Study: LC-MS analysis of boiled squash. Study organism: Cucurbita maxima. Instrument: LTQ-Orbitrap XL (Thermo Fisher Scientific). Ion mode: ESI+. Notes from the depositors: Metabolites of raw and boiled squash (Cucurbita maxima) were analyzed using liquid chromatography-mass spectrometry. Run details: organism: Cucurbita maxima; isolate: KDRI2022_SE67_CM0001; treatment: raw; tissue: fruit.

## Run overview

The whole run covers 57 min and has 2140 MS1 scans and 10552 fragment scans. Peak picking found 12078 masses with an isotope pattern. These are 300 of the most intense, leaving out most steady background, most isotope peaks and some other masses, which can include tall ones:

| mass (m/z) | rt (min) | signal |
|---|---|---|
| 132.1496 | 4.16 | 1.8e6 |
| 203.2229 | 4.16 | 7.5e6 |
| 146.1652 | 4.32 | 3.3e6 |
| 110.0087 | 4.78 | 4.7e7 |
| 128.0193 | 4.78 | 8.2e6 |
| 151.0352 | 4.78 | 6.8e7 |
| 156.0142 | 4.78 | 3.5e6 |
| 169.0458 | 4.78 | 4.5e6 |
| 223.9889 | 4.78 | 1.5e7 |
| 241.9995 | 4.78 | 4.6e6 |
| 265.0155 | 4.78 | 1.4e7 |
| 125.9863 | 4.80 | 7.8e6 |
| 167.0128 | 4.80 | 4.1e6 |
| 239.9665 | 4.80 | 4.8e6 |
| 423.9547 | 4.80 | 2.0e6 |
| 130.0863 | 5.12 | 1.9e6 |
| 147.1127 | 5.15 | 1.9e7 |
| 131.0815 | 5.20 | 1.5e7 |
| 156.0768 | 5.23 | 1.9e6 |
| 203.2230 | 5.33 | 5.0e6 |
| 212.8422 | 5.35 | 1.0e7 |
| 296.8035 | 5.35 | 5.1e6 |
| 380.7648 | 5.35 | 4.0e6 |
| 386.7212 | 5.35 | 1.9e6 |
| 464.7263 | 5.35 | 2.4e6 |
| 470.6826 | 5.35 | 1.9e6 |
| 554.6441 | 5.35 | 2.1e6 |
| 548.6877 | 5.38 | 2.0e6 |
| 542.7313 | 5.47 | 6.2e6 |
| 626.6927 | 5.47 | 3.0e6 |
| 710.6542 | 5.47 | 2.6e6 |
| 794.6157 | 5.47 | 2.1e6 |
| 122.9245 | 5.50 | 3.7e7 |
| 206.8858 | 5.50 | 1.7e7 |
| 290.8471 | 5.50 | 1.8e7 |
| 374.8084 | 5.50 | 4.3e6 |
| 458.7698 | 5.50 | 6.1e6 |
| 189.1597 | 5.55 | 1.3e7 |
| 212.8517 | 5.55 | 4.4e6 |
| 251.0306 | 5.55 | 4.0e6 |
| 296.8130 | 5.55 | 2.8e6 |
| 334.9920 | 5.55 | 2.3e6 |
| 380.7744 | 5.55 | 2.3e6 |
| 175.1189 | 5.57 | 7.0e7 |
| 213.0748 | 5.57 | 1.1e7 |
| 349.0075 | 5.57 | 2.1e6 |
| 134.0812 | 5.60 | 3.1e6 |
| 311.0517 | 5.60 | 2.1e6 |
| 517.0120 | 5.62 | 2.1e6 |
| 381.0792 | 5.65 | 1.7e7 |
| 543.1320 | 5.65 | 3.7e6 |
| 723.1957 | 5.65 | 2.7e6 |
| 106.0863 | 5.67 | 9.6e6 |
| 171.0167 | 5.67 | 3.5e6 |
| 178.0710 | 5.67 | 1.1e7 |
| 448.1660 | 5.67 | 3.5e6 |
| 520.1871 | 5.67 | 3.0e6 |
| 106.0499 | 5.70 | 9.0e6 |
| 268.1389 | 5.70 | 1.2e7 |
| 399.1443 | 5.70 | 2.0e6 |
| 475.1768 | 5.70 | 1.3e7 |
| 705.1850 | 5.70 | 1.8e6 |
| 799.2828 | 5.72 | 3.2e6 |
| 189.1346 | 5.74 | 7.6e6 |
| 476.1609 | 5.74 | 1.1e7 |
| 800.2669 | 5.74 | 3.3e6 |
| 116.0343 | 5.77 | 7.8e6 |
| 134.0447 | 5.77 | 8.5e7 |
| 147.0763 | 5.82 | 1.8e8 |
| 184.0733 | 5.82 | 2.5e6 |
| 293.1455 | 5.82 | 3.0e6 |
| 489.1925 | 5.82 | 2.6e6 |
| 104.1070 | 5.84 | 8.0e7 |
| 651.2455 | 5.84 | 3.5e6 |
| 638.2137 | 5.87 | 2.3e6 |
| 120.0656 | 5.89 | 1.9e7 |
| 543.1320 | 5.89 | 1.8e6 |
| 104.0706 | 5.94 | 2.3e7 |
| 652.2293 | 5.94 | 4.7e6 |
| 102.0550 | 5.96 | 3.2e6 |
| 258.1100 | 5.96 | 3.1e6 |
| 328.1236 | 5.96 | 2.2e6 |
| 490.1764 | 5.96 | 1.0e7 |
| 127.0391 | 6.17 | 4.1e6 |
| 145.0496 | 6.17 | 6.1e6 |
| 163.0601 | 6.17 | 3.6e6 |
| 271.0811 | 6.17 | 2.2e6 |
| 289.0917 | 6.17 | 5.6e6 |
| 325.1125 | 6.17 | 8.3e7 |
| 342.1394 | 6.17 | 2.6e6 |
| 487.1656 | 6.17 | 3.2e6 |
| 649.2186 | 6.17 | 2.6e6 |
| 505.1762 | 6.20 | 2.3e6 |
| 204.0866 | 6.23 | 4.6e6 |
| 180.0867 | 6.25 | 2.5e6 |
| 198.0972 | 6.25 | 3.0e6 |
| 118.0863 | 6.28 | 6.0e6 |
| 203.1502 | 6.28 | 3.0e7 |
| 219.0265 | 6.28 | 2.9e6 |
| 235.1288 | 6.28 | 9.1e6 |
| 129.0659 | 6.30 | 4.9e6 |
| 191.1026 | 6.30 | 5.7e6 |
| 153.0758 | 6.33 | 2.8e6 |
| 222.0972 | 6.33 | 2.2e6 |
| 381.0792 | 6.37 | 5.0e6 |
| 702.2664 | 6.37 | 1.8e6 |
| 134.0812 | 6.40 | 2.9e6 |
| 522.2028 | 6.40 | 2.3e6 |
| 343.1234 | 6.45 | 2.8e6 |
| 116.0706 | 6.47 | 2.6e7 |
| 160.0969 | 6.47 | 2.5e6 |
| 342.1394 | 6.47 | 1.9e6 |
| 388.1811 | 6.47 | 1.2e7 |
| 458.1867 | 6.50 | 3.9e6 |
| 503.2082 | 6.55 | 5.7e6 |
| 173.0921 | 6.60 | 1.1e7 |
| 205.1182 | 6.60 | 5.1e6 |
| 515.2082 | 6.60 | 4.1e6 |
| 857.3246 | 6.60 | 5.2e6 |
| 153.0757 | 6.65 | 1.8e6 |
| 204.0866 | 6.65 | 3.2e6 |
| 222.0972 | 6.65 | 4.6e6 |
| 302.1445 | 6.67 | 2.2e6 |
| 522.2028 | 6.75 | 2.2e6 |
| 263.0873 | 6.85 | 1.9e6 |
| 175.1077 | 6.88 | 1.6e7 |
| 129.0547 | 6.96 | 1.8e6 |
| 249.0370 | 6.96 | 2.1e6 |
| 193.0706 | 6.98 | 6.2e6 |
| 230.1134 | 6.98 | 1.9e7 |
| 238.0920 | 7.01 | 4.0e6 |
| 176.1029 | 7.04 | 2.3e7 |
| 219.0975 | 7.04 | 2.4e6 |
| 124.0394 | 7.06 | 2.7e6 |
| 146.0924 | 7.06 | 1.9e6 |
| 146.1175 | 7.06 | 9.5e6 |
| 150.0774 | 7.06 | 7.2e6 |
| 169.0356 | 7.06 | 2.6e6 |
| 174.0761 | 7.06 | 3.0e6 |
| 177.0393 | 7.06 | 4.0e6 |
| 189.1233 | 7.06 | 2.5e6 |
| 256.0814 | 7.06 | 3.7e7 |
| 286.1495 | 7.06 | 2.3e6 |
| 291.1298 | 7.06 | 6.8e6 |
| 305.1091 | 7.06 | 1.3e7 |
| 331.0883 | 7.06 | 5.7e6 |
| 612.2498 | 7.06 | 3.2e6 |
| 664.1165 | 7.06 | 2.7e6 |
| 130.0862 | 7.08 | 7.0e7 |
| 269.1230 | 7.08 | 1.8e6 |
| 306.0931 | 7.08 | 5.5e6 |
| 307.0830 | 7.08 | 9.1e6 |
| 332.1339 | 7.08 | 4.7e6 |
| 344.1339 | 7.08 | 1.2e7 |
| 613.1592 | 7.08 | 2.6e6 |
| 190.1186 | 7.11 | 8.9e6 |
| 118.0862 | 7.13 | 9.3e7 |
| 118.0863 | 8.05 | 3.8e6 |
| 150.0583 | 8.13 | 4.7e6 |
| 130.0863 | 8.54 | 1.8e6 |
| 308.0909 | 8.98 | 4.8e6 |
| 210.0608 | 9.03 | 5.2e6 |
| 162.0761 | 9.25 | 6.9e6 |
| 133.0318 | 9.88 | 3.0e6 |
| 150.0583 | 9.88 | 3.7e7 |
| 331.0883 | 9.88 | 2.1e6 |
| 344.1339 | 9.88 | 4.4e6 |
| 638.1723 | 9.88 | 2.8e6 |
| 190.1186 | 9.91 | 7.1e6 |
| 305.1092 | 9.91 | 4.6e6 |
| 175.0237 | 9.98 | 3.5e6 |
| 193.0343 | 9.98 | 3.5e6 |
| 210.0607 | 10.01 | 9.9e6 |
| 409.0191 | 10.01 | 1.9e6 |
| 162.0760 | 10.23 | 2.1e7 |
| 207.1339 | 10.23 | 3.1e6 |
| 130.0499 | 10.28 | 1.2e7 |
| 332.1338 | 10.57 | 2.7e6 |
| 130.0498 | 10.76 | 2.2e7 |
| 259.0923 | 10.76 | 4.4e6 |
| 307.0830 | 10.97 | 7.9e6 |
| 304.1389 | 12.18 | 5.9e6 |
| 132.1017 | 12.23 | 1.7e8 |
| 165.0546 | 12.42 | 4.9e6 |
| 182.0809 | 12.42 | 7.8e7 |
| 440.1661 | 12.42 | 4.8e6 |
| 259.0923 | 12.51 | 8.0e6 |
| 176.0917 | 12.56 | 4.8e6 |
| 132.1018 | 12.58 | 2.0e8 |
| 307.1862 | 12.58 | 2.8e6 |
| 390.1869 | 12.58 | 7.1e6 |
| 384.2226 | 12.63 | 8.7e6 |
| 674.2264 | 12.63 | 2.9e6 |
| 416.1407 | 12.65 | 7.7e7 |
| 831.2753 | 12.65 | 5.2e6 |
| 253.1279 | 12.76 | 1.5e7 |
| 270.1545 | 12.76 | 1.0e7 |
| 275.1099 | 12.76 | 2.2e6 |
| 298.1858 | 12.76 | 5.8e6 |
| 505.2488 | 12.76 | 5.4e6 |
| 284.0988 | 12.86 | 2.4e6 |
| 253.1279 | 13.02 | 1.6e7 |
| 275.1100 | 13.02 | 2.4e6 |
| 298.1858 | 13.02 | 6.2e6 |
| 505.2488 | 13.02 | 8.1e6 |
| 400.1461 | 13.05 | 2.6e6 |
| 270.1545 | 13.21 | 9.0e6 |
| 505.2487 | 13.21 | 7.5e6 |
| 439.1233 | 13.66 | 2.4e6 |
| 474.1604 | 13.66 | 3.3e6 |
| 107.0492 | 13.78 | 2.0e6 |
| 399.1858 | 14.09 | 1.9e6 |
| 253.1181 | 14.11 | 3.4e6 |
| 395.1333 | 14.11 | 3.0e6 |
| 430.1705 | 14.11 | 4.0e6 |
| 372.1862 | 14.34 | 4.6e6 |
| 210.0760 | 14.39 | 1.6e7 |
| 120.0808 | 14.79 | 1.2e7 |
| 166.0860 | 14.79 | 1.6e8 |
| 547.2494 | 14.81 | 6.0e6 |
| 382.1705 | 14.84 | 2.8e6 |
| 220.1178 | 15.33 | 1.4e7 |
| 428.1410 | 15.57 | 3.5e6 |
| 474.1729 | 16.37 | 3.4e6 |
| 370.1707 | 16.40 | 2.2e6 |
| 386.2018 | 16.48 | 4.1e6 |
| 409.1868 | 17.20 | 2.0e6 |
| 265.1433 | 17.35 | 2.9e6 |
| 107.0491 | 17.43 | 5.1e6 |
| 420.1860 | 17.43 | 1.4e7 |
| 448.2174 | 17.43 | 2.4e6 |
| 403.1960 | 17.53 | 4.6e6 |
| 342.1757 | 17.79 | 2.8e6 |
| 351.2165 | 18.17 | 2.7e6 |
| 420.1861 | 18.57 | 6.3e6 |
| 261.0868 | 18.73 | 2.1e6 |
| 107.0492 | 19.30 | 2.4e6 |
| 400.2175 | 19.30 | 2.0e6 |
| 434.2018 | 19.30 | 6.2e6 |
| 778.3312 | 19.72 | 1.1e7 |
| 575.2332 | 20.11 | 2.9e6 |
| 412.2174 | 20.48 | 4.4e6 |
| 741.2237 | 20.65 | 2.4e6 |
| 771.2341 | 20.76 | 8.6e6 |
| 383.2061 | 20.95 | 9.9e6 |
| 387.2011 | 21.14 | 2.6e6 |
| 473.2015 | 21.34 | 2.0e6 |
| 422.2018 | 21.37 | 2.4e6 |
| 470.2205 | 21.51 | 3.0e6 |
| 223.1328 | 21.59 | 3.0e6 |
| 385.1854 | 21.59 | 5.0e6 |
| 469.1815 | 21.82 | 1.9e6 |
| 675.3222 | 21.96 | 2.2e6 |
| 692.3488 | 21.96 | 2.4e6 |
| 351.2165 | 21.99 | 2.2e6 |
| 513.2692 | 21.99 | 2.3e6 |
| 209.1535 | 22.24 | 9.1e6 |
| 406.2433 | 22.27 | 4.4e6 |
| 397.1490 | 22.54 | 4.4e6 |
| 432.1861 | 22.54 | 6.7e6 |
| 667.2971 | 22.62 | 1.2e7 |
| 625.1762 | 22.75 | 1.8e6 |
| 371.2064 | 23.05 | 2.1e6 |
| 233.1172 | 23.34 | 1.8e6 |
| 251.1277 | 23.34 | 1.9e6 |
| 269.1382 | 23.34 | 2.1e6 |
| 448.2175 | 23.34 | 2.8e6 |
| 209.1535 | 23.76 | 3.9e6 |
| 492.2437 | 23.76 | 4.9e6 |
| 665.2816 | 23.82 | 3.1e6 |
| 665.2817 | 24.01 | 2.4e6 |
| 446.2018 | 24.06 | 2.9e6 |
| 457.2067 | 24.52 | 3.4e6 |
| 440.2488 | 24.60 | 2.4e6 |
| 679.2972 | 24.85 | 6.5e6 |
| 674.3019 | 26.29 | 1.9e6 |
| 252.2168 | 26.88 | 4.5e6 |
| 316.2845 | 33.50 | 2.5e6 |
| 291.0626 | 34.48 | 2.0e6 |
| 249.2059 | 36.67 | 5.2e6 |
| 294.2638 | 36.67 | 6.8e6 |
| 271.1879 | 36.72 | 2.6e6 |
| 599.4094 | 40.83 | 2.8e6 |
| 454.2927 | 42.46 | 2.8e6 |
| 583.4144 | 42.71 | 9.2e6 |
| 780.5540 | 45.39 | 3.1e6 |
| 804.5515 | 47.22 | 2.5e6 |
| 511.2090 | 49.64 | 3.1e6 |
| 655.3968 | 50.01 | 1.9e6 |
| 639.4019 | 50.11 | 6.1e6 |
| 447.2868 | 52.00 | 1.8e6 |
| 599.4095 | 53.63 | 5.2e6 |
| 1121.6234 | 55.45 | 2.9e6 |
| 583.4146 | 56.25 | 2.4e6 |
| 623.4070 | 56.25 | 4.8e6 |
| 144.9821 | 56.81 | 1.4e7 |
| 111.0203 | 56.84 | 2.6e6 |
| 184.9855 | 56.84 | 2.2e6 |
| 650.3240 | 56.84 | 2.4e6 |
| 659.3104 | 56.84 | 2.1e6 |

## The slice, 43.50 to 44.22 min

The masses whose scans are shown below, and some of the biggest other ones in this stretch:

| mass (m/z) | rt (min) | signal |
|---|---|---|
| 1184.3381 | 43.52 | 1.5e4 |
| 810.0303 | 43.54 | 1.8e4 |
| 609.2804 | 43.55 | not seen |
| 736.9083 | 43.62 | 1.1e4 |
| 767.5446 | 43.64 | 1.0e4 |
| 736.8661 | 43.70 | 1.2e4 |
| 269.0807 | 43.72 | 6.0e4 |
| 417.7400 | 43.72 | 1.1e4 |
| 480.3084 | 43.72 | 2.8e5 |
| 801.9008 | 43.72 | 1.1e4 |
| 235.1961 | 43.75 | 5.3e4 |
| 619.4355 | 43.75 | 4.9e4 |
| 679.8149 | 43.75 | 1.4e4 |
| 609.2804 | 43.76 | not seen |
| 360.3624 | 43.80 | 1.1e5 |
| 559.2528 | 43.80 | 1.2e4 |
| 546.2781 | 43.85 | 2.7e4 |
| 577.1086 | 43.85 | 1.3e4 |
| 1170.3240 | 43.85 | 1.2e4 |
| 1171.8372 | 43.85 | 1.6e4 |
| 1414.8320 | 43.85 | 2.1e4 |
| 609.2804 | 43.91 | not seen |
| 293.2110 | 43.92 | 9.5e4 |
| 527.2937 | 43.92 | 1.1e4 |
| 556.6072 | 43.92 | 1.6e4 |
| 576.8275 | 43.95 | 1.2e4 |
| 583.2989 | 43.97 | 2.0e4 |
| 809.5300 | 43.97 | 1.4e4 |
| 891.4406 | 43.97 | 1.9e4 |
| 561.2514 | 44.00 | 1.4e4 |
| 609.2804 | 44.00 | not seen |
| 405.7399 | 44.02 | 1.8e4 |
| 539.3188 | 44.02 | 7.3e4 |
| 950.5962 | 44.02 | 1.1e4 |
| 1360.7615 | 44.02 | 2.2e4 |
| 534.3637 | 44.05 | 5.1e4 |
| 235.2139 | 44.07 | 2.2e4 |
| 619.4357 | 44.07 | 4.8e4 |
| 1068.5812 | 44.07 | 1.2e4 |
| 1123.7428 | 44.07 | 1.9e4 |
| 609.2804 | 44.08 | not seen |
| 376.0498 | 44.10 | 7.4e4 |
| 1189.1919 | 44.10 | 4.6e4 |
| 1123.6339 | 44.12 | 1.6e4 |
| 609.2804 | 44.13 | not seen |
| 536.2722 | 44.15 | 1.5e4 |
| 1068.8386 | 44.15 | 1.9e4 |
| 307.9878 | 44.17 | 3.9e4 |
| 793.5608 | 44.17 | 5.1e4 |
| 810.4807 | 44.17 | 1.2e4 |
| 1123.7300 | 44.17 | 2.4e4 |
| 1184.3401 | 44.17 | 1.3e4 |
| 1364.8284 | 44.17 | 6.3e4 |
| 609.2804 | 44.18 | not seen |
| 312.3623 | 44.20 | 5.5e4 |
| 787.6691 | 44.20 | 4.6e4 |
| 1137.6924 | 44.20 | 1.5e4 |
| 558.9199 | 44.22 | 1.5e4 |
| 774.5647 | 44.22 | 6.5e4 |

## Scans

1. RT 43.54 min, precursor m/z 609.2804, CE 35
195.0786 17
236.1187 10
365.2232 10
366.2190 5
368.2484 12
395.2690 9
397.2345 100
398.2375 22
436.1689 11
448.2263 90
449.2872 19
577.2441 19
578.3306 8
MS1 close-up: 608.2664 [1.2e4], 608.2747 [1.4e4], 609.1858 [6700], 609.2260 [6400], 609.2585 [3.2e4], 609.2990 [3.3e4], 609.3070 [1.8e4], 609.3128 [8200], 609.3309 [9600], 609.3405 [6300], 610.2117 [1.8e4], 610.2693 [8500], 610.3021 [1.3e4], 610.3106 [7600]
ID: Tentatively Reserpine, COC(=O)C1C2CC3c4[nH]c5cc(OC)ccc5c4CCN3CC2CC(OC(=O)c2cc(OC)c(OC)c(OC)c2)C1OC (C33H40N2O9, [M+H]+). A better scan would help confirm this. (p = 0.58).
Structure candidates for C33H40N2O9 [M+H]+, most likely first:
  Reserpine, COC(=O)C1C2CC3c4[nH]c5cc(OC)ccc5c4CCN3CC2CC(OC(=O)c2cc(OC)c(OC)c(OC)c2)C1OC: 0.58
  Methoserpidine, COC(=O)C1C2CC3c4[nH]c5ccc(OC)cc5c4CCN3CC2CC(OC(=O)c2cc(OC)c(OC)c(OC)c2)C1OC: 0.05
  none of these: 0.37
Peaks:
  195.0786: C14H11O+
  395.2690: C25H35N2O2+
  448.2263: C31H30NO2+

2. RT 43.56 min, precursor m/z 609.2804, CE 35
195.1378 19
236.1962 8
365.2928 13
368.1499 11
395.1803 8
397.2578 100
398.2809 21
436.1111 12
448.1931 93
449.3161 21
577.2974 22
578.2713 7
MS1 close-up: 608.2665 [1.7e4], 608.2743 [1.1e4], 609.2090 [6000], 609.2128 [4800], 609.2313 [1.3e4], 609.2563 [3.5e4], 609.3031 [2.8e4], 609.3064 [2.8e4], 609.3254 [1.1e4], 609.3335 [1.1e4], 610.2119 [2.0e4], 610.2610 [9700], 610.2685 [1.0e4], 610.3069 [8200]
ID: Ion formula probably C33H41N2O9+. A better scan would help confirm this.

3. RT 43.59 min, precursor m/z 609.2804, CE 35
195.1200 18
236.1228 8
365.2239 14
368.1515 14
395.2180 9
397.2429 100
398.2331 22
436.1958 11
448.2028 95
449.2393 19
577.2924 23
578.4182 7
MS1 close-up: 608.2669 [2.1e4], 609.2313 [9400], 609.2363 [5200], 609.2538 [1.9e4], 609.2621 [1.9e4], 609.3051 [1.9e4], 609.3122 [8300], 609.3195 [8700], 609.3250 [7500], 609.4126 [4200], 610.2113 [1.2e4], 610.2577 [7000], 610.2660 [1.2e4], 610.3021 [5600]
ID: Ion formula probably C33H41N2O9+. (p = 0.87).
Peaks:
  368.1515: C21H22NO5+
  398.2331: C24H32NO4+
  436.1958: C22H30NO8+

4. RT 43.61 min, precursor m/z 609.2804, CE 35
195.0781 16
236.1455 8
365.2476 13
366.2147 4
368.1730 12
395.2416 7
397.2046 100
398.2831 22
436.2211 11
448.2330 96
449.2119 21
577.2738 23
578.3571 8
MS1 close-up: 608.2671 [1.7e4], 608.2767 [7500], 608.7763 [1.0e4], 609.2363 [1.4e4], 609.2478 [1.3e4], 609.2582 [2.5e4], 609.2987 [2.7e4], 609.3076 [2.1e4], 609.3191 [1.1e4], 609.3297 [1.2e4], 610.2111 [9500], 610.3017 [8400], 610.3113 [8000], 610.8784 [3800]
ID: Tentatively Reserpine, COC(=O)C1C2CC3c4[nH]c5cc(OC)ccc5c4CCN3CC2CC(OC(=O)c2cc(OC)c(OC)c(OC)c2)C1OC (C33H40N2O9, [M+H]+). (p = 0.56).
Structure candidates for C33H40N2O9 [M+H]+, most likely first:
  Reserpine, COC(=O)C1C2CC3c4[nH]c5cc(OC)ccc5c4CCN3CC2CC(OC(=O)c2cc(OC)c(OC)c(OC)c2)C1OC: 0.56
  none of these: 0.44
Peaks:
  195.0781: C9H11N2O3+
  236.1455: C17H18N+
  365.2476: C25H33O2+
  398.2831: C29H36N+
  448.2330: C24H34NO7+
  449.2119: C31H29O3+

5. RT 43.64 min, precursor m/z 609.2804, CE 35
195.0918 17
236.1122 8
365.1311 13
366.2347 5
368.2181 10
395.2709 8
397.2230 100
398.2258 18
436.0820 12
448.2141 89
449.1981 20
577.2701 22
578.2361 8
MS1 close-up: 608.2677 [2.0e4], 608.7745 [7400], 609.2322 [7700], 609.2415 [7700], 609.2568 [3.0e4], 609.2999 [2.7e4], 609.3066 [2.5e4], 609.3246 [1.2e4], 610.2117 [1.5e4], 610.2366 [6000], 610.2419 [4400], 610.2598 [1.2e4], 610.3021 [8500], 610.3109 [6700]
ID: Tentatively Reserpine, COC(=O)C1C2CC3c4[nH]c5cc(OC)ccc5c4CCN3CC2CC(OC(=O)c2cc(OC)c(OC)c(OC)c2)C1OC (C33H40N2O9, [M+H]+). A better scan would help confirm this. (p = 0.53).
Structure candidates for C33H40N2O9 [M+H]+, most likely first:
  Reserpine, COC(=O)C1C2CC3c4[nH]c5cc(OC)ccc5c4CCN3CC2CC(OC(=O)c2cc(OC)c(OC)c(OC)c2)C1OC: 0.53
  Methoserpidine, COC(=O)C1C2CC3c4[nH]c5ccc(OC)cc5c4CCN3CC2CC(OC(=O)c2cc(OC)c(OC)c(OC)c2)C1OC: 0.16
  none of these: 0.31
Peaks:
  195.0918: C13H11N2+
  236.1122: C9H18NO6+
  365.1311: C17H21N2O7+
  397.2230: C21H33O7+
  448.2141: C27H30NO5+
  449.1981: C27H29O6+
  578.2361: C32H36NO9+

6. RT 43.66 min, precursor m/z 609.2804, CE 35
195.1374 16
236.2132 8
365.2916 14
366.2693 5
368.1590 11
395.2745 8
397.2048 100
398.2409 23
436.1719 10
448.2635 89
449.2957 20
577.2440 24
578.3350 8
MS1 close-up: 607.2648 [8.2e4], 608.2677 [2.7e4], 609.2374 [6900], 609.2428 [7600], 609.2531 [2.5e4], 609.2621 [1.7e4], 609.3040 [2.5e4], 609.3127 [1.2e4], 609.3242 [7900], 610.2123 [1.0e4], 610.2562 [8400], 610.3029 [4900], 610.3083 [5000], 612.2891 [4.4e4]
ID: Tentatively Reserpine, COC(=O)C1C2CC3c4[nH]c5cc(OC)ccc5c4CCN3CC2CC(OC(=O)c2cc(OC)c(OC)c(OC)c2)C1OC (C33H40N2O9, [M+H]+). (p = 0.56). Class: Corynanthean-type alkaloids.
Structure candidates for C33H40N2O9 [M+H]+, most likely first:
  Reserpine, COC(=O)C1C2CC3c4[nH]c5cc(OC)ccc5c4CCN3CC2CC(OC(=O)c2cc(OC)c(OC)c(OC)c2)C1OC: 0.56
  Methoserpidine, COC(=O)C1C2CC3c4[nH]c5ccc(OC)cc5c4CCN3CC2CC(OC(=O)c2cc(OC)c(OC)c(OC)c2)C1OC: 0.20
  none of these: 0.24
Peaks:
  195.1374: C12H19O2+
  395.2745: C30H35+
  448.2635: C32H34NO+

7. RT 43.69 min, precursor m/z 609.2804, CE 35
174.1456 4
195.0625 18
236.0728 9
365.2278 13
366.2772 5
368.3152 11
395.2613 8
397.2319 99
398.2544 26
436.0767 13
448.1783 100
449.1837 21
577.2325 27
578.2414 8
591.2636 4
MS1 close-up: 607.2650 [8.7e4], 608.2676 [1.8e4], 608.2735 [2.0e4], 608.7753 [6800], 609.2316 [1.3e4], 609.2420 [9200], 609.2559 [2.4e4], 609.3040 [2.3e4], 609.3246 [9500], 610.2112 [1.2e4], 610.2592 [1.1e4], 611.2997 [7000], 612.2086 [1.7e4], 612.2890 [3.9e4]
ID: Tentatively Reserpine, COC(=O)C1C2CC3c4[nH]c5cc(OC)ccc5c4CCN3CC2CC(OC(=O)c2cc(OC)c(OC)c(OC)c2)C1OC (C33H40N2O9, [M+H]+). A better scan would help confirm this. (p = 0.52).
Structure candidates for C33H40N2O9 [M+H]+, most likely first:
  Reserpine, COC(=O)C1C2CC3c4[nH]c5cc(OC)ccc5c4CCN3CC2CC(OC(=O)c2cc(OC)c(OC)c(OC)c2)C1OC: 0.52
  Methoserpidine, COC(=O)C1C2CC3c4[nH]c5ccc(OC)cc5c4CCN3CC2CC(OC(=O)c2cc(OC)c(OC)c(OC)c2)C1OC: 0.11
  none of these: 0.37
Peaks:
  195.0625: C5H11N2O6+
  236.0728: C15H10NO2+
  366.2772: C25H36NO+
  397.2319: C20H33N2O6+
  448.1783: C26H26NO6+
  578.2414: C32H36NO9+

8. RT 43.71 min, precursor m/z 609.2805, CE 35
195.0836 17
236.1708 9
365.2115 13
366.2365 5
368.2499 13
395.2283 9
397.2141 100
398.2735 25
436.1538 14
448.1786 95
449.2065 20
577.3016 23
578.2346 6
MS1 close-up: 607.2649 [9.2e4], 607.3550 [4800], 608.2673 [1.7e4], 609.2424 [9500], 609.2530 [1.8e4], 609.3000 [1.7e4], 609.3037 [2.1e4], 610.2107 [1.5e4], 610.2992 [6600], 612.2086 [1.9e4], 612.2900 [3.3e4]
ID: Tentatively Reserpine, COC(=O)C1C2CC3c4[nH]c5cc(OC)ccc5c4CCN3CC2CC(OC(=O)c2cc(OC)c(OC)c(OC)c2)C1OC (C33H40N2O9, [M+H]+). (p = 0.56).
Structure candidates for C33H40N2O9 [M+H]+, most likely first:
  Reserpine, COC(=O)C1C2CC3c4[nH]c5cc(OC)ccc5c4CCN3CC2CC(OC(=O)c2cc(OC)c(OC)c(OC)c2)C1OC: 0.56
  Methoserpidine, COC(=O)C1C2CC3c4[nH]c5ccc(OC)cc5c4CCN3CC2CC(OC(=O)c2cc(OC)c(OC)c(OC)c2)C1OC: 0.07
  none of these: 0.37
Peaks:
  365.2115: C24H29O3+
  448.1786: C26H26NO6+
  449.2065: C26H29N2O5+
  578.2346: C32H36NO9+

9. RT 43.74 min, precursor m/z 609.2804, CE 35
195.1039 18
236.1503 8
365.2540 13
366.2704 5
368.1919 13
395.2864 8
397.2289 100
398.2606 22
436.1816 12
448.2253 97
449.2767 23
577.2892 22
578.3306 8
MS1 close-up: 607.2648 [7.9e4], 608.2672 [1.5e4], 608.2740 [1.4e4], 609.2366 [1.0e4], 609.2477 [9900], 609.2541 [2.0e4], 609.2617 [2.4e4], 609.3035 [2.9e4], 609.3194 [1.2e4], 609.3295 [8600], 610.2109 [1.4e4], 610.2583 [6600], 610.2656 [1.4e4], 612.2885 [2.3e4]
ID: Tentatively Reserpine, COC(=O)C1C2CC3c4[nH]c5cc(OC)ccc5c4CCN3CC2CC(OC(=O)c2cc(OC)c(OC)c(OC)c2)C1OC (C33H40N2O9, [M+H]+). A better scan would help confirm this. (p = 0.57).
Structure candidates for C33H40N2O9 [M+H]+, most likely first:
  Reserpine, COC(=O)C1C2CC3c4[nH]c5cc(OC)ccc5c4CCN3CC2CC(OC(=O)c2cc(OC)c(OC)c(OC)c2)C1OC: 0.57
  Methoserpidine, COC(=O)C1C2CC3c4[nH]c5ccc(OC)cc5c4CCN3CC2CC(OC(=O)c2cc(OC)c(OC)c(OC)c2)C1OC: 0.16
  none of these: 0.27
Peaks:
  236.1503: C10H22NO5+
  368.1919: C15H30NO9+
  397.2289: C27H29N2O+
  448.2253: C31H30NO2+

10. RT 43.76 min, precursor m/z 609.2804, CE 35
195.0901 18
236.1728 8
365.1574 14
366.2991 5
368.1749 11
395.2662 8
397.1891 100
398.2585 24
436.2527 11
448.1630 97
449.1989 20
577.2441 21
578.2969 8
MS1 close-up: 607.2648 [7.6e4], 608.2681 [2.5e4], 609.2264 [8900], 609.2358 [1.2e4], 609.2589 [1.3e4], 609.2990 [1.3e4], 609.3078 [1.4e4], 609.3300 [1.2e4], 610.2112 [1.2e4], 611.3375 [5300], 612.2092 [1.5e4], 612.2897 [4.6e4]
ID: Ion formula probably C33H41N2O9+. A better scan would help confirm this. (p = 0.82).
Structure candidates for C33H40N2O9 [M+H]+, most likely first:
  Reserpine, COC(=O)C1C2CC3c4[nH]c5cc(OC)ccc5c4CCN3CC2CC(OC(=O)c2cc(OC)c(OC)c(OC)c2)C1OC: 0.23
  Methoserpidine, COC(=O)C1C2CC3c4[nH]c5ccc(OC)cc5c4CCN3CC2CC(OC(=O)c2cc(OC)c(OC)c(OC)c2)C1OC: 0.16
  COC(=O)C1C2CC3c4[nH]c5cc(CO)ccc5c4CCN3CC2CC(OC(=O)c2cc(OC)c(OC)c(OC)c2)C1OC: 0.03
  none of these: 0.58
Peaks:
  195.0901: C13H11N2+

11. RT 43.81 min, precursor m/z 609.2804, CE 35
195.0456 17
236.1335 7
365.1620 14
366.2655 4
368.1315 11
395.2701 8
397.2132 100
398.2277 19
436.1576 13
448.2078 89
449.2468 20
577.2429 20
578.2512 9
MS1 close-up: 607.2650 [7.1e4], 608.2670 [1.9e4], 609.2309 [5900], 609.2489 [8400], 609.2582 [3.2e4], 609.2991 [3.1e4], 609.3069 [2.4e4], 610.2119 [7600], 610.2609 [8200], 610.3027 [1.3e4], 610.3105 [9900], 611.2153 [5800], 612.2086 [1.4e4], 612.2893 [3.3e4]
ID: Tentatively Reserpine, COC(=O)C1C2CC3c4[nH]c5cc(OC)ccc5c4CCN3CC2CC(OC(=O)c2cc(OC)c(OC)c(OC)c2)C1OC (C33H40N2O9, [M+H]+). (p = 0.56).
Structure candidates for C33H40N2O9 [M+H]+, most likely first:
  Reserpine, COC(=O)C1C2CC3c4[nH]c5cc(OC)ccc5c4CCN3CC2CC(OC(=O)c2cc(OC)c(OC)c(OC)c2)C1OC: 0.56
  Methoserpidine, COC(=O)C1C2CC3c4[nH]c5ccc(OC)cc5c4CCN3CC2CC(OC(=O)c2cc(OC)c(OC)c(OC)c2)C1OC: 0.25
  none of these: 0.19
Peaks:
  195.0456: C13H7O2+
  368.1315: C17H22NO8+
  436.1576: C21H26NO9+

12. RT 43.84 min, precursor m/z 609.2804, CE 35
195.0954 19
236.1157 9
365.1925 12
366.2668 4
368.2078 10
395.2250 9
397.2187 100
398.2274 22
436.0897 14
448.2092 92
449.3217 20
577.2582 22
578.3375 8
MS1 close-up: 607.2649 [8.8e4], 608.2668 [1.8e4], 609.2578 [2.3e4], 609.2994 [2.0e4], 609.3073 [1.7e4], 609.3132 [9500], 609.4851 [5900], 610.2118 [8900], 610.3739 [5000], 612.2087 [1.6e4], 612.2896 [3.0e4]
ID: Ion formula probably C33H41N2O9+.

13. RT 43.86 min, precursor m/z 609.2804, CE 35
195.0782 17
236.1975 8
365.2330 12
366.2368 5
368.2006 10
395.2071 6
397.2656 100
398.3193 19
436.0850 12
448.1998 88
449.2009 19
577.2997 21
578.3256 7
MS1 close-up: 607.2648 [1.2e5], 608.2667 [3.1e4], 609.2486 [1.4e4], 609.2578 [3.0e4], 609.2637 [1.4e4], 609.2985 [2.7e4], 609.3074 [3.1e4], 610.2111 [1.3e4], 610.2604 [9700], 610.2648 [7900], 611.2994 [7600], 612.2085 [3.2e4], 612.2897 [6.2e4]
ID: Likely Reserpine, COC(=O)C1C2CC3c4[nH]c5cc(OC)ccc5c4CCN3CC2CC(OC(=O)c2cc(OC)c(OC)c(OC)c2)C1OC or a close isomer (C33H40N2O9, [M+H]+). A better scan would help confirm this. (p = 0.72).
Structure candidates for C33H40N2O9 [M+H]+, most likely first:
  Reserpine, COC(=O)C1C2CC3c4[nH]c5cc(OC)ccc5c4CCN3CC2CC(OC(=O)c2cc(OC)c(OC)c(OC)c2)C1OC: 0.40
  Methoserpidine, COC(=O)C1C2CC3c4[nH]c5ccc(OC)cc5c4CCN3CC2CC(OC(=O)c2cc(OC)c(OC)c(OC)c2)C1OC: 0.03
  none of these: 0.57
Peaks:
  195.0782: C9H11N2O3+
  365.2330: C21H33O5+
  368.2006: C26H26NO+
  395.2071: C21H31O7+
  397.2656: C28H33N2+

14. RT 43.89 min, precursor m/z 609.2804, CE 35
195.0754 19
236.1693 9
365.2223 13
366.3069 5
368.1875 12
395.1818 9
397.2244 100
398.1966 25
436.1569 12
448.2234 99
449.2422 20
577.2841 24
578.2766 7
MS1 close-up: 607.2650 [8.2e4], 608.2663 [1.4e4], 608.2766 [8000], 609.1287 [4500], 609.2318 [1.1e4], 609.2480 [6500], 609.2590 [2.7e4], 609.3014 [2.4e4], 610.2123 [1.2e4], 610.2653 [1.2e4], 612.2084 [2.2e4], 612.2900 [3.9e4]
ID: Likely Reserpine, COC(=O)C1C2CC3c4[nH]c5cc(OC)ccc5c4CCN3CC2CC(OC(=O)c2cc(OC)c(OC)c(OC)c2)C1OC or a close isomer (C33H40N2O9, [M+H]+). A better scan would help confirm this. (p = 0.79).
Structure candidates for C33H40N2O9 [M+H]+, most likely first:
  Reserpine, COC(=O)C1C2CC3c4[nH]c5cc(OC)ccc5c4CCN3CC2CC(OC(=O)c2cc(OC)c(OC)c(OC)c2)C1OC: 0.40
  Methoserpidine, COC(=O)C1C2CC3c4[nH]c5ccc(OC)cc5c4CCN3CC2CC(OC(=O)c2cc(OC)c(OC)c(OC)c2)C1OC: 0.13
  none of these: 0.47
Peaks:
  195.0754: C9H11N2O3+
  365.2223: C23H29N2O2+
  368.1875: C22H26NO4+
  398.1966: C23H28NO5+
  436.1569: C21H26NO9+
  449.2422: C27H33N2O4+

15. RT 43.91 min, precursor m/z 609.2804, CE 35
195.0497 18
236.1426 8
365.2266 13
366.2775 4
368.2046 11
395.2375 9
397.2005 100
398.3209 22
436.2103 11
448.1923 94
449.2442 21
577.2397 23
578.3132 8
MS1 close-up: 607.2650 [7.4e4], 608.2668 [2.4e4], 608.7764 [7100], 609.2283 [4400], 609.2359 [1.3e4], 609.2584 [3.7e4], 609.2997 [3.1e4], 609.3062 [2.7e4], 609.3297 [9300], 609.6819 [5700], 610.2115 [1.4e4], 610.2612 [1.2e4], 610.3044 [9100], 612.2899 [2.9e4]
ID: Tentatively Reserpine, COC(=O)C1C2CC3c4[nH]c5cc(OC)ccc5c4CCN3CC2CC(OC(=O)c2cc(OC)c(OC)c(OC)c2)C1OC (C33H40N2O9, [M+H]+). A better scan would help confirm this. (p = 0.52).
Structure candidates for C33H40N2O9 [M+H]+, most likely first:
  Reserpine, COC(=O)C1C2CC3c4[nH]c5cc(OC)ccc5c4CCN3CC2CC(OC(=O)c2cc(OC)c(OC)c(OC)c2)C1OC: 0.52
  Methoserpidine, COC(=O)C1C2CC3c4[nH]c5ccc(OC)cc5c4CCN3CC2CC(OC(=O)c2cc(OC)c(OC)c(OC)c2)C1OC: 0.08
  none of these: 0.40
Peaks:
  195.0497: C6H11O7+
  236.1426: C17H18N+
  366.2775: C25H36NO+
  368.2046: C19H30NO6+
  436.2103: C26H30NO5+

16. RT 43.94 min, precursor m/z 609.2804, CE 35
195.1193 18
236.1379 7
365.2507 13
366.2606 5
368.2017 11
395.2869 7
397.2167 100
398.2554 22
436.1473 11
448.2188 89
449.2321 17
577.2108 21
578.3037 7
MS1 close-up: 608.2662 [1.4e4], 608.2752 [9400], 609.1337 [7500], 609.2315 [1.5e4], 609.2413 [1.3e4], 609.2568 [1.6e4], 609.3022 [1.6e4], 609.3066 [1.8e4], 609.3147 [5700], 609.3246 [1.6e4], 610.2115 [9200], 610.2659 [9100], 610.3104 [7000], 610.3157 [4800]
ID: Tentatively Reserpine, COC(=O)C1C2CC3c4[nH]c5cc(OC)ccc5c4CCN3CC2CC(OC(=O)c2cc(OC)c(OC)c(OC)c2)C1OC (C33H40N2O9, [M+H]+). (p = 0.56). Class: Corynanthean-type alkaloids.
Structure candidates for C33H40N2O9 [M+H]+, most likely first:
  Reserpine, COC(=O)C1C2CC3c4[nH]c5cc(OC)ccc5c4CCN3CC2CC(OC(=O)c2cc(OC)c(OC)c(OC)c2)C1OC: 0.56
  Methoserpidine, COC(=O)C1C2CC3c4[nH]c5ccc(OC)cc5c4CCN3CC2CC(OC(=O)c2cc(OC)c(OC)c(OC)c2)C1OC: 0.07
  none of these: 0.37
Peaks:
  368.2017: C26H26NO+

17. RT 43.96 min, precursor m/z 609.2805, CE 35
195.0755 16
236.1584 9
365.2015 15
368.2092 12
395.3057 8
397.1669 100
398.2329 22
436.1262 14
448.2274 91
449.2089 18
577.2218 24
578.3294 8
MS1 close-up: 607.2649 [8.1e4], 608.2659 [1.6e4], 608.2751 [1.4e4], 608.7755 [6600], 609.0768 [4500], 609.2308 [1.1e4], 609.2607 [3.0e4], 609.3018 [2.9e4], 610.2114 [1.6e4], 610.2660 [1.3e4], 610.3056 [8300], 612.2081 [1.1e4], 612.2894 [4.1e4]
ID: Tentatively Reserpine, COC(=O)C1C2CC3c4[nH]c5cc(OC)ccc5c4CCN3CC2CC(OC(=O)c2cc(OC)c(OC)c(OC)c2)C1OC (C33H40N2O9, [M+H]+). A better scan would help confirm this. (p = 0.52).
Structure candidates for C33H40N2O9 [M+H]+, most likely first:
  Reserpine, COC(=O)C1C2CC3c4[nH]c5cc(OC)ccc5c4CCN3CC2CC(OC(=O)c2cc(OC)c(OC)c(OC)c2)C1OC: 0.52
  Methoserpidine, COC(=O)C1C2CC3c4[nH]c5ccc(OC)cc5c4CCN3CC2CC(OC(=O)c2cc(OC)c(OC)c(OC)c2)C1OC: 0.20
  none of these: 0.28
Peaks:
  195.0755: C9H11N2O3+
  365.2015: C26H25N2+
  398.2329: C24H32NO4+
  448.2274: C31H30NO2+

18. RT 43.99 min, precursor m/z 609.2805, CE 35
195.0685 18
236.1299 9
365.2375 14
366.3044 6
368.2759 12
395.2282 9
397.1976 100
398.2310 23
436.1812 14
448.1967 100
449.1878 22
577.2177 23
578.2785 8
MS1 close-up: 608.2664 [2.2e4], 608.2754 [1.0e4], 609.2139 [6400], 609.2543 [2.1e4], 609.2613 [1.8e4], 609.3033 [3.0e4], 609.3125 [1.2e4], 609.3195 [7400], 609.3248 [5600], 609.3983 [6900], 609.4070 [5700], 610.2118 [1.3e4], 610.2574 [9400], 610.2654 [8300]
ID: Tentatively Reserpine, COC(=O)C1C2CC3c4[nH]c5cc(OC)ccc5c4CCN3CC2CC(OC(=O)c2cc(OC)c(OC)c(OC)c2)C1OC (C33H40N2O9, [M+H]+). (p = 0.62).
Structure candidates for C33H40N2O9 [M+H]+, most likely first:
  Reserpine, COC(=O)C1C2CC3c4[nH]c5cc(OC)ccc5c4CCN3CC2CC(OC(=O)c2cc(OC)c(OC)c(OC)c2)C1OC: 0.62
  Methoserpidine, COC(=O)C1C2CC3c4[nH]c5ccc(OC)cc5c4CCN3CC2CC(OC(=O)c2cc(OC)c(OC)c(OC)c2)C1OC: 0.08
  none of these: 0.30
Peaks:
  236.1299: C13H18NO3+
  398.2310: C24H32NO4+
  448.1967: C23H30NO8+
  449.1878: C22H29N2O8+

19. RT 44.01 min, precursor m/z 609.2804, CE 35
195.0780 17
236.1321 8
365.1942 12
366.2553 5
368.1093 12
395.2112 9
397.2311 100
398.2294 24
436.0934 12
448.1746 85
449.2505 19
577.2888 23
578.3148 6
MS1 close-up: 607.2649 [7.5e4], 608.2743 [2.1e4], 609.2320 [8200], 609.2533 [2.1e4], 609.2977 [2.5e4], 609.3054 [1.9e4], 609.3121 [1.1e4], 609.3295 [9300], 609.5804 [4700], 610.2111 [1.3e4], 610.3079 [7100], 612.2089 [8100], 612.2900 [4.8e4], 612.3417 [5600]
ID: Tentatively Reserpine, COC(=O)C1C2CC3c4[nH]c5cc(OC)ccc5c4CCN3CC2CC(OC(=O)c2cc(OC)c(OC)c(OC)c2)C1OC (C33H40N2O9, [M+H]+). A better scan would help confirm this. (p = 0.58).
Structure candidates for C33H40N2O9 [M+H]+, most likely first:
  Reserpine, COC(=O)C1C2CC3c4[nH]c5cc(OC)ccc5c4CCN3CC2CC(OC(=O)c2cc(OC)c(OC)c(OC)c2)C1OC: 0.58
  Methoserpidine, COC(=O)C1C2CC3c4[nH]c5ccc(OC)cc5c4CCN3CC2CC(OC(=O)c2cc(OC)c(OC)c(OC)c2)C1OC: 0.06
  none of these: 0.36
Peaks:
  195.0780: C9H11N2O3+
  395.2112: C27H27N2O+
  448.1746: C26H26NO6+

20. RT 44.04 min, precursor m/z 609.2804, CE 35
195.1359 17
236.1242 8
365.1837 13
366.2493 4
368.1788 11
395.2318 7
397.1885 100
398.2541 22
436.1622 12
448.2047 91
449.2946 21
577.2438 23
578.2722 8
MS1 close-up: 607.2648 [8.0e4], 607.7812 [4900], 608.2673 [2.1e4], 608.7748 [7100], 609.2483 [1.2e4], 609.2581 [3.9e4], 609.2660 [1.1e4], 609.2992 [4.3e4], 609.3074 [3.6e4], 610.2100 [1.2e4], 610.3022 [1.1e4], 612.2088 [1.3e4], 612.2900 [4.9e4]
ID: Tentatively Reserpine, COC(=O)C1C2CC3c4[nH]c5cc(OC)ccc5c4CCN3CC2CC(OC(=O)c2cc(OC)c(OC)c(OC)c2)C1OC (C33H40N2O9, [M+H]+). (p = 0.56).
Structure candidates for C33H40N2O9 [M+H]+, most likely first:
  Reserpine, COC(=O)C1C2CC3c4[nH]c5cc(OC)ccc5c4CCN3CC2CC(OC(=O)c2cc(OC)c(OC)c(OC)c2)C1OC: 0.56
  Methoserpidine, COC(=O)C1C2CC3c4[nH]c5ccc(OC)cc5c4CCN3CC2CC(OC(=O)c2cc(OC)c(OC)c(OC)c2)C1OC: 0.10
  none of these: 0.34
Peaks:
  395.2318: C24H31N2O3+
  436.1622: C21H26NO9+

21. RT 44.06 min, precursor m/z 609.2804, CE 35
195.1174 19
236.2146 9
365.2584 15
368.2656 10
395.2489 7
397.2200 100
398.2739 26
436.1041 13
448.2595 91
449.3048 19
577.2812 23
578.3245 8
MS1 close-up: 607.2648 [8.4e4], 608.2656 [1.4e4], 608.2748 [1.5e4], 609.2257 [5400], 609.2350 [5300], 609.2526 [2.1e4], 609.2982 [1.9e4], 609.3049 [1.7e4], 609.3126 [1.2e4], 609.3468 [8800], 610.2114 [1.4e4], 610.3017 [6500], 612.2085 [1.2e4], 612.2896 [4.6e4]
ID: Ion formula probably C33H41N2O9+. (p = 0.52).
Peaks:
  195.1174: C15H15+
  365.2584: C24H33N2O+
  395.2489: C28H31N2+
  436.1041: C23H18NO8+
  449.3048: C30H41O3+

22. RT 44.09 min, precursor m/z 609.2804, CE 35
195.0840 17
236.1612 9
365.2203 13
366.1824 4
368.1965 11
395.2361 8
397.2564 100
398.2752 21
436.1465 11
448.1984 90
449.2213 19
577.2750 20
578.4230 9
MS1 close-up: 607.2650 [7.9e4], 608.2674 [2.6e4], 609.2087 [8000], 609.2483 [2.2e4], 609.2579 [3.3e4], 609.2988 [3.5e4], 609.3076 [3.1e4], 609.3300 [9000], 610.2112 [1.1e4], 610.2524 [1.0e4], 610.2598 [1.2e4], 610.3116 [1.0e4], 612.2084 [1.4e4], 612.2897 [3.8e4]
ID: Ion formula probably C33H41N2O9+. A better scan would help confirm this.

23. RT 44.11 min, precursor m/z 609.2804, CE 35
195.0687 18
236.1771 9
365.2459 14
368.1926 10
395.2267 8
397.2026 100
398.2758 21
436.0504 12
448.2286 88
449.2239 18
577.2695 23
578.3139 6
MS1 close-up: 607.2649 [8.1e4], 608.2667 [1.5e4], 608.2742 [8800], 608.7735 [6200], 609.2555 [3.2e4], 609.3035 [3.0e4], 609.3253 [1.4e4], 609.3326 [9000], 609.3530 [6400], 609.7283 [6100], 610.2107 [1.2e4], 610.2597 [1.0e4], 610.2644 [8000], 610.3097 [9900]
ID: Ion C33H41N2O9+, likely [M+H]+ of C33H40N2O9; structure open. A better scan would help confirm this. (p = 0.71).
Peaks:
  368.1926: C15H30NO9+
  397.2026: C24H29O5+

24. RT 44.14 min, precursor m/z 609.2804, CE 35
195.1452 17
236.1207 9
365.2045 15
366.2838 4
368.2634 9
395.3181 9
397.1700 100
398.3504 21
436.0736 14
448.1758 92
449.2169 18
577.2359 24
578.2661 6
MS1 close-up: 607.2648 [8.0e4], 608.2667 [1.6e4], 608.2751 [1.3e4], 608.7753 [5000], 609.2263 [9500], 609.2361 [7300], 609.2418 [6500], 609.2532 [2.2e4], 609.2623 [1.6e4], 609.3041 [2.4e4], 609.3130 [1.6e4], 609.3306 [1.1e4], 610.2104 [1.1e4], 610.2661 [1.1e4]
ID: Tentatively Reserpine, COC(=O)C1C2CC3c4[nH]c5cc(OC)ccc5c4CCN3CC2CC(OC(=O)c2cc(OC)c(OC)c(OC)c2)C1OC (C33H40N2O9, [M+H]+). A better scan would help confirm this. (p = 0.57).
Structure candidates for C33H40N2O9 [M+H]+, most likely first:
  Reserpine, COC(=O)C1C2CC3c4[nH]c5cc(OC)ccc5c4CCN3CC2CC(OC(=O)c2cc(OC)c(OC)c(OC)c2)C1OC: 0.57
  Methoserpidine, COC(=O)C1C2CC3c4[nH]c5ccc(OC)cc5c4CCN3CC2CC(OC(=O)c2cc(OC)c(OC)c(OC)c2)C1OC: 0.08
  none of these: 0.35
Peaks:
  448.1758: C26H26NO6+
  449.2169: C24H33O8+

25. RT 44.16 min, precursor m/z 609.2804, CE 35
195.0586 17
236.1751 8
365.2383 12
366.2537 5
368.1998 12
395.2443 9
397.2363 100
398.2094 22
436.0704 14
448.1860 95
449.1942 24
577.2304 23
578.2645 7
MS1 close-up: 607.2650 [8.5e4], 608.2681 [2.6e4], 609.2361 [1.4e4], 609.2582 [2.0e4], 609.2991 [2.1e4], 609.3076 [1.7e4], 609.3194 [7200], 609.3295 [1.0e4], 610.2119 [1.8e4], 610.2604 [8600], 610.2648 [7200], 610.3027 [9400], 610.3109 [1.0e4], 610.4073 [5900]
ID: Tentatively Reserpine, COC(=O)C1C2CC3c4[nH]c5cc(OC)ccc5c4CCN3CC2CC(OC(=O)c2cc(OC)c(OC)c(OC)c2)C1OC (C33H40N2O9, [M+H]+). A better scan would help confirm this. (p = 0.58).
Structure candidates for C33H40N2O9 [M+H]+, most likely first:
  Reserpine, COC(=O)C1C2CC3c4[nH]c5cc(OC)ccc5c4CCN3CC2CC(OC(=O)c2cc(OC)c(OC)c(OC)c2)C1OC: 0.58
  Methoserpidine, COC(=O)C1C2CC3c4[nH]c5ccc(OC)cc5c4CCN3CC2CC(OC(=O)c2cc(OC)c(OC)c(OC)c2)C1OC: 0.08
  none of these: 0.34
Peaks:
  368.1998: C26H26NO+
  398.2094: C27H28NO2+

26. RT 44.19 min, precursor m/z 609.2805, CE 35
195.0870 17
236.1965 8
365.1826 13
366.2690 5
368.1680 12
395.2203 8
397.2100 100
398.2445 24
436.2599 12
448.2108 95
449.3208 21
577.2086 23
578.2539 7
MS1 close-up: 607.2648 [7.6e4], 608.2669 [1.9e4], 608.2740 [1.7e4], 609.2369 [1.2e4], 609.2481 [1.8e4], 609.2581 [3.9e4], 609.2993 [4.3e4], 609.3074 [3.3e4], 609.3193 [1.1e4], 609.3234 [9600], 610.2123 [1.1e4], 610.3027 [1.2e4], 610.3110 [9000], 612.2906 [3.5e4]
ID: Tentatively Reserpine, COC(=O)C1C2CC3c4[nH]c5cc(OC)ccc5c4CCN3CC2CC(OC(=O)c2cc(OC)c(OC)c(OC)c2)C1OC (C33H40N2O9, [M+H]+). (p = 0.56).
Structure candidates for C33H40N2O9 [M+H]+, most likely first:
  Reserpine, COC(=O)C1C2CC3c4[nH]c5cc(OC)ccc5c4CCN3CC2CC(OC(=O)c2cc(OC)c(OC)c(OC)c2)C1OC: 0.56
  Methoserpidine, COC(=O)C1C2CC3c4[nH]c5ccc(OC)cc5c4CCN3CC2CC(OC(=O)c2cc(OC)c(OC)c(OC)c2)C1OC: 0.15
  none of these: 0.29
Peaks:
  195.0870: C7H15O6+
  397.2100: C23H29N2O4+
  448.2108: C27H30NO5+

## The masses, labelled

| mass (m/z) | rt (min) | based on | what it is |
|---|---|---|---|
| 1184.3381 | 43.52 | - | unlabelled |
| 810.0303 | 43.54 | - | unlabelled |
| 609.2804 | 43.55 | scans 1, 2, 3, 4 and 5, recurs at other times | tentatively Reserpine, C33H40N2O9 [M+H]+, often an added standard (not in the survey scan, so doubtful) (perhaps background, or a peak's tail) |
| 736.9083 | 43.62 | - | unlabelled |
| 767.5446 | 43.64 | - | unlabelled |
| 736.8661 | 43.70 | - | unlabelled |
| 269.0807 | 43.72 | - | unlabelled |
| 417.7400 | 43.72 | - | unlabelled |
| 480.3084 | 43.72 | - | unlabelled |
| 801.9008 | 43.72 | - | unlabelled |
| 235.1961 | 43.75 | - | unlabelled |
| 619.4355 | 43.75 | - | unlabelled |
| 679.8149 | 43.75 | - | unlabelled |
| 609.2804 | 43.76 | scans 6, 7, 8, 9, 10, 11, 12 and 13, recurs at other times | likely Reserpine or an isomer, C33H40N2O9 [M+H]+, often an added standard (not in the survey scan, so doubtful) (perhaps background, or a peak's tail) |
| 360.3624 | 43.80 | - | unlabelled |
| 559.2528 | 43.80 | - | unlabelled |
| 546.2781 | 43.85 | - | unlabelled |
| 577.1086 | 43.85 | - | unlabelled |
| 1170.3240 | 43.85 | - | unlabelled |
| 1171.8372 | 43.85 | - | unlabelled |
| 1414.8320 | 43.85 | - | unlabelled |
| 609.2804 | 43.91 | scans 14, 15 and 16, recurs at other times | likely Reserpine or an isomer, C33H40N2O9 [M+H]+, often an added standard (not in the survey scan, so doubtful) (perhaps background, or a peak's tail) |
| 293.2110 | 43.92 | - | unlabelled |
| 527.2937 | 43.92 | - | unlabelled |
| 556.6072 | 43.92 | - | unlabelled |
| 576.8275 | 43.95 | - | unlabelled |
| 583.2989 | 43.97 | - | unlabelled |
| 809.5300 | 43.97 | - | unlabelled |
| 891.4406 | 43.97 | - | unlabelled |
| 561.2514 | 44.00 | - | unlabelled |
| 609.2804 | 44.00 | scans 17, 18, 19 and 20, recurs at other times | tentatively Reserpine, C33H40N2O9 [M+H]+, often an added standard (not in the survey scan, so doubtful) (perhaps background, or a peak's tail) |
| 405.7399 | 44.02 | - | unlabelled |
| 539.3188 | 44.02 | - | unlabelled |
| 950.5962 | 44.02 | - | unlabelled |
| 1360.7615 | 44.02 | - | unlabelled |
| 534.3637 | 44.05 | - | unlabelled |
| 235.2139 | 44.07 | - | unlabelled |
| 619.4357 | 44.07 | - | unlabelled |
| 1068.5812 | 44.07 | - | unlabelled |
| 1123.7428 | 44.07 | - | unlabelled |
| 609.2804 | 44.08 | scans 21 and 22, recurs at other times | tentatively C33H41N2O9+ (not in the survey scan, so doubtful) (perhaps background, or a peak's tail) |
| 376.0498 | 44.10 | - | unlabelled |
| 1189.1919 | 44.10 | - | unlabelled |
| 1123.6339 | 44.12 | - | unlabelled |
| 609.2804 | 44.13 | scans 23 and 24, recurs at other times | tentatively Reserpine, C33H40N2O9 [M+H]+, often an added standard (not in the survey scan, so doubtful) (perhaps background, or a peak's tail) |
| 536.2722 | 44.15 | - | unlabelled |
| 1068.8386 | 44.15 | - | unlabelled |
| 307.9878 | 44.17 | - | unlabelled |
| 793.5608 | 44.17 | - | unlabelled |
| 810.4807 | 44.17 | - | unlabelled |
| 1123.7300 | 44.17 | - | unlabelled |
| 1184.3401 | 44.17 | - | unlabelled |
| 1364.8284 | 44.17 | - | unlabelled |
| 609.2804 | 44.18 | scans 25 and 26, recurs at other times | tentatively Reserpine, C33H40N2O9 [M+H]+, often an added standard (not in the survey scan, so doubtful) (perhaps background, or a peak's tail) |
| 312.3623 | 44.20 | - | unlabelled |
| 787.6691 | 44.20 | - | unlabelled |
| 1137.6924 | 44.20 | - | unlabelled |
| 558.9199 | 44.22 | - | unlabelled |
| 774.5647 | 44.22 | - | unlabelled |